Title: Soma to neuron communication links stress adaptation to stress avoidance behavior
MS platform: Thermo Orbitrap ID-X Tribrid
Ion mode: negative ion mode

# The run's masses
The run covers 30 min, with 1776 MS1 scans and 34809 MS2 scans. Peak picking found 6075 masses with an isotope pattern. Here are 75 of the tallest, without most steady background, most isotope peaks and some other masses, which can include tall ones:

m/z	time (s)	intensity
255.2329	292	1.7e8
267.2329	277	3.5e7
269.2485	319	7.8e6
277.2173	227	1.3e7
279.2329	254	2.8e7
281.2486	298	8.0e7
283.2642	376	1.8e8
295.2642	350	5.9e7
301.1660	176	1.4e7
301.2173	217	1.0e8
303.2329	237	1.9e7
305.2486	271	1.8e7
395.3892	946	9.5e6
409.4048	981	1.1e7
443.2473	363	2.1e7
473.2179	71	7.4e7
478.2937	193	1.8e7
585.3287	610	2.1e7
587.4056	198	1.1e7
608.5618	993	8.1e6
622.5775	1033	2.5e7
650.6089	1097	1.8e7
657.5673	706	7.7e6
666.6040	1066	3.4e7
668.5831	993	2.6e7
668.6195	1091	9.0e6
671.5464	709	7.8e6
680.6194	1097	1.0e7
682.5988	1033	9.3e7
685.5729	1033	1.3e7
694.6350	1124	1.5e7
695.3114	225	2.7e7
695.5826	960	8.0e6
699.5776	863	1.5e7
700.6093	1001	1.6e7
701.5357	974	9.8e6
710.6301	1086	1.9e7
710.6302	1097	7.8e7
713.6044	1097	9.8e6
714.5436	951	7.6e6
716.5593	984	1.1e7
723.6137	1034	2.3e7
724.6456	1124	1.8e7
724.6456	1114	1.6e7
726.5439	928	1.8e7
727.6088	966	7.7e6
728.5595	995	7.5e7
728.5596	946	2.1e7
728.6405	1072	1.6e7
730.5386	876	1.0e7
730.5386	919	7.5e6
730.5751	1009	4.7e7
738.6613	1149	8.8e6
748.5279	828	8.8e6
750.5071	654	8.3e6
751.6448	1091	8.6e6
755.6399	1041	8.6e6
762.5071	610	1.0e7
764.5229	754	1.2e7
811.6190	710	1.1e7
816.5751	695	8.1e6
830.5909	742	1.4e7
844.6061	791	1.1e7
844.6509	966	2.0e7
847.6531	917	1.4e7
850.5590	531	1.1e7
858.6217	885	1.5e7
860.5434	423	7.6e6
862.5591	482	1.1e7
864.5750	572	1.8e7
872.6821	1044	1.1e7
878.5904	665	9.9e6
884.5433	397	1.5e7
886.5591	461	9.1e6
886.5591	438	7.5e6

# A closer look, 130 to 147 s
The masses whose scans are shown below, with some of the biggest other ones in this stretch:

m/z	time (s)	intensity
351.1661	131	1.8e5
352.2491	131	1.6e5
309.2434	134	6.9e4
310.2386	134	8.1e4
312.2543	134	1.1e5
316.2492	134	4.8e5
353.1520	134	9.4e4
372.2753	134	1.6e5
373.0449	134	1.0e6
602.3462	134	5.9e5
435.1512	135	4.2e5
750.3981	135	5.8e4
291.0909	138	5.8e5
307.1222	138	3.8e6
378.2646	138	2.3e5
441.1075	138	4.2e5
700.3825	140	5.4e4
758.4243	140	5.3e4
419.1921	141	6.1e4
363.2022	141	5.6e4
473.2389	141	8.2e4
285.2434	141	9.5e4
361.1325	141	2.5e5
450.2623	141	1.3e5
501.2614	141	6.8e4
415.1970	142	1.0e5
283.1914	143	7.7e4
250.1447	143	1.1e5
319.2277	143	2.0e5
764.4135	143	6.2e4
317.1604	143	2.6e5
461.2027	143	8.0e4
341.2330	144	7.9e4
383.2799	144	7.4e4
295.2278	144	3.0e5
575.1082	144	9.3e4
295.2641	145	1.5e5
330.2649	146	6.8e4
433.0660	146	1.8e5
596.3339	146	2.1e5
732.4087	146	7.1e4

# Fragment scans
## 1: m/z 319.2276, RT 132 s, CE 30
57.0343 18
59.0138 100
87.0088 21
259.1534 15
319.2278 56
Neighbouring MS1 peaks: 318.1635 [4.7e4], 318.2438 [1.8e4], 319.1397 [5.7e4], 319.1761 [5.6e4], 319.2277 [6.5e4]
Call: Composition C20H31O3-; not identified further. Estimated probability 0.98.
Assigned peaks:
  319.2278: precursor
  87.0088: C3H3O3-
  59.0138: C2H3O2-
  57.0343: C3H5O-

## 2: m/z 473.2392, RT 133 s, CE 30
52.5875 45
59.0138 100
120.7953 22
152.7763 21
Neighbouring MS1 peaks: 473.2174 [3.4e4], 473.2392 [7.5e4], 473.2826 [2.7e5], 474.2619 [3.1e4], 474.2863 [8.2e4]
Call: Best ion formula, uncertain: C23H37O10-. Another ion of the same compound would help confirm this. Estimated probability 0.74. The spectrum may be mixed.
Assigned peaks:
  59.0138: C2H3O2-

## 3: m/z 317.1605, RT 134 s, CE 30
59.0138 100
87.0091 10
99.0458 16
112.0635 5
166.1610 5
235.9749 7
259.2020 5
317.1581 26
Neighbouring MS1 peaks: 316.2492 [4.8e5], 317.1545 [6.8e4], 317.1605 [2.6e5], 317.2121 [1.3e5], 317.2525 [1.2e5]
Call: Best ion formula, uncertain: C15H25O7-. Estimated probability 0.84. The spectrum may be mixed.
Assigned peaks:
  317.1581: precursor
  99.0458: C5H7O2-
  87.0091: C3H3O3-
  59.0138: C2H3O2-

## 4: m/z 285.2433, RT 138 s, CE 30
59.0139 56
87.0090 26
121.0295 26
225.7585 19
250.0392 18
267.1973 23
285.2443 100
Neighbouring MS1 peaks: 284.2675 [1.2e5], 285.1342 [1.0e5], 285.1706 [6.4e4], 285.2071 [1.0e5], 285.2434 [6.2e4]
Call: Best ion formula, uncertain: C17H33O3-. A better scan would help confirm this. The spectrum may be mixed.

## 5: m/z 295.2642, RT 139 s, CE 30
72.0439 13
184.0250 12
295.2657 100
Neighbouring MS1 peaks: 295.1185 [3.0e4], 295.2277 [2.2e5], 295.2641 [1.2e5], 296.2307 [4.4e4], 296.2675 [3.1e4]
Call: Composition C19H35O2-; not identified further. A better scan would help confirm this. The spectrum may be mixed.

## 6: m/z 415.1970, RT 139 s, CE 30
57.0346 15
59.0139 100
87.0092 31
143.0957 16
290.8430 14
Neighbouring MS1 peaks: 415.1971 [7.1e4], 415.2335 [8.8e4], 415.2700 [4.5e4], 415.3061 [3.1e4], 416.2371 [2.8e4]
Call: Best ion formula, uncertain: C20H31O9-. A better scan would help confirm this. Estimated probability 0.85. The spectrum may be mixed.
Assigned peaks:
  87.0092: C3H3O3-
  59.0139: C2H3O2-
  57.0346: C3H5O-

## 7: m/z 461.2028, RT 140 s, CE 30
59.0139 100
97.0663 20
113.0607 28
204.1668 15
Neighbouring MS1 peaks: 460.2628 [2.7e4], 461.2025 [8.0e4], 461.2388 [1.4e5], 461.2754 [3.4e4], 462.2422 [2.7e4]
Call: Best ion formula, uncertain: C21H33O11-. Estimated probability 0.66. The spectrum may be mixed.
Assigned peaks:
  113.0607: C6H9O2-
  97.0663: C6H9O-
  59.0139: C2H3O2-

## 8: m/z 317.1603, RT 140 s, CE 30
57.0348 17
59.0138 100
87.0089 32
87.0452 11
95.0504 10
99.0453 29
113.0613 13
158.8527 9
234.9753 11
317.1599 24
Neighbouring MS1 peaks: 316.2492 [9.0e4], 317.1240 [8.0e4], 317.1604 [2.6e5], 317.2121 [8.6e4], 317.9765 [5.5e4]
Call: Best ion formula, uncertain: C15H25O7-. Estimated probability 0.84. The spectrum may be mixed.
Assigned peaks:
  317.1599: precursor
  113.0613: C6H9O2-
  99.0453: C5H7O2-
  95.0504: C6H7O-
  87.0452: C4H7O2-
  87.0089: C3H3O3-
  59.0138: C2H3O2-
  57.0348: C3H5O-

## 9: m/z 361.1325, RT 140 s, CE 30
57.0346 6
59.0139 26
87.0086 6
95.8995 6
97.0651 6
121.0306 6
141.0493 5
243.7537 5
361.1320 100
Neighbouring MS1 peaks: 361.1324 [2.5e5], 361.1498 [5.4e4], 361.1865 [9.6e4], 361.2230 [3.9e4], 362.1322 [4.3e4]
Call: Formula: undetermined. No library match.

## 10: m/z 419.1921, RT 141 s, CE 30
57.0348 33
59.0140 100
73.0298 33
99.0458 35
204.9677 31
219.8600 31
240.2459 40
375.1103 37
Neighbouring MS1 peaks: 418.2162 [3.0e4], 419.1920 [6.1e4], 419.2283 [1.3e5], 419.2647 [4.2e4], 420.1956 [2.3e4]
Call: Composition C19H31O10-; not identified further. A better scan would help confirm this. Estimated probability 0.95. The spectrum may be mixed.
Assigned peaks:
  99.0458: C5H7O2-
  73.0298: C3H5O2-
  59.0140: C2H3O2-
  57.0348: C3H5O-

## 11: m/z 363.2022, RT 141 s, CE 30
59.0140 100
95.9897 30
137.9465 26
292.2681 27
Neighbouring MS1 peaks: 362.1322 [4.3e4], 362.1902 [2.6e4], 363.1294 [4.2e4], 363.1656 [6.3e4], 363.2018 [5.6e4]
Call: Best ion formula, uncertain: C17H31O8-. Estimated probability 0.59. The spectrum may be mixed.
Assigned peaks:
  59.0140: C2H3O2-

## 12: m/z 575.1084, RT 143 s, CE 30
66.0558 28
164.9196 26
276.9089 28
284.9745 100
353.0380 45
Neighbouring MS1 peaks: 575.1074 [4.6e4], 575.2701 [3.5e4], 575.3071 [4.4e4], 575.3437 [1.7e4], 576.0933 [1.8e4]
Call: Reads as inorganic or metal-containing ion. Estimated probability 0.65. The spectrum may be mixed.

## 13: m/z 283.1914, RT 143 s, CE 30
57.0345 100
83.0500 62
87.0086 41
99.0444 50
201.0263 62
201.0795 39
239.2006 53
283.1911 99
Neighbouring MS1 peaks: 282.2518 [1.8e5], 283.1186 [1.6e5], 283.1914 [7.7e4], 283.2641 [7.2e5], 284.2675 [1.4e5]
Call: Best ion formula, uncertain: C16H27O4-. A better scan would help confirm this. Estimated probability 0.77. The spectrum may be mixed.
Assigned peaks:
  283.1911: precursor
  99.0444: C5H7O2-
  87.0086: C3H3O3-
  83.0500: C5H7O-
  57.0345: C3H5O-

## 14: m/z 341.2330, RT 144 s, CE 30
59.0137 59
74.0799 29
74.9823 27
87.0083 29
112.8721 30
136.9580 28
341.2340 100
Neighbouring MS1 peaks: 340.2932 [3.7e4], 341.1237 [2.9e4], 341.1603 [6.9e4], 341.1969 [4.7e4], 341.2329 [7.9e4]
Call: Best ion formula, uncertain: C19H33O5-. The spectrum may be mixed.

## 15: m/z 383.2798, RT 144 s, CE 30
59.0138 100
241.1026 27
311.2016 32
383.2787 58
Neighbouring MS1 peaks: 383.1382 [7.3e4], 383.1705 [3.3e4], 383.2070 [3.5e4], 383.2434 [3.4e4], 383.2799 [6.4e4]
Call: Composition C22H39O5-; not identified further. Estimated probability 0.98.
Assigned peaks:
  383.2787: precursor
  59.0138: C2H3O2-

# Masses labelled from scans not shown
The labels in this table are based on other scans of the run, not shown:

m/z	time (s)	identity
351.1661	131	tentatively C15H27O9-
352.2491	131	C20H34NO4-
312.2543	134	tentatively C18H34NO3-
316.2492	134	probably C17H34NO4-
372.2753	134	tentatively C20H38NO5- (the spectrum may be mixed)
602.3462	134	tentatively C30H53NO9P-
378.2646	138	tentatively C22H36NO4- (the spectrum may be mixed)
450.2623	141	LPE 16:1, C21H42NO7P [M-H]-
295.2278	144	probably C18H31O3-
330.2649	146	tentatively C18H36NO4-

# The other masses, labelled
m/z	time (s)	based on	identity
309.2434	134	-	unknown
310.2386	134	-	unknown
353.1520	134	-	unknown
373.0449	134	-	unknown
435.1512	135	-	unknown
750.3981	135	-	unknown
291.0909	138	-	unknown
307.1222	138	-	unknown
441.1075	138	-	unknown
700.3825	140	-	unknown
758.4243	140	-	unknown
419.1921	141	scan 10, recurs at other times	probably C19H31O10- (the spectrum may be mixed) (perhaps background, or a peak's tail)
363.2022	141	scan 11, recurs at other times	tentatively C17H31O8- (the spectrum may be mixed) (perhaps background, or a peak's tail)
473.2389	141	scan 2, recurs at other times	tentatively C23H37O10- (the spectrum may be mixed) (perhaps background, or a peak's tail)
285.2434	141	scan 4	tentatively C17H33O3- (the spectrum may be mixed)
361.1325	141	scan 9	unknown
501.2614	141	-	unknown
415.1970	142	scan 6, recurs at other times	tentatively C20H31O9- (the spectrum may be mixed) (perhaps background, or a peak's tail)
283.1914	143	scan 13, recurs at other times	tentatively C16H27O4- (the spectrum may be mixed) (perhaps background, or a peak's tail)
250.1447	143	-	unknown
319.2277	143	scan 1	C20H31O3-
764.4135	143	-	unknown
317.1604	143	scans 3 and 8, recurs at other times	tentatively C15H25O7- (the spectrum may be mixed) (perhaps background, or a peak's tail)
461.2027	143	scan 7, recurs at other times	tentatively C21H33O11- (the spectrum may be mixed) (perhaps background, or a peak's tail)
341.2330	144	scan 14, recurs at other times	tentatively C19H33O5- (the spectrum may be mixed) (perhaps background, or a peak's tail)
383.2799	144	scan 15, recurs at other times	C22H39O5- (perhaps background, or a peak's tail)
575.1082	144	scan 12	probably an inorganic or metal-containing ion
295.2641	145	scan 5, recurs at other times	probably C19H35O2- (the spectrum may be mixed) (perhaps background, or a peak's tail)
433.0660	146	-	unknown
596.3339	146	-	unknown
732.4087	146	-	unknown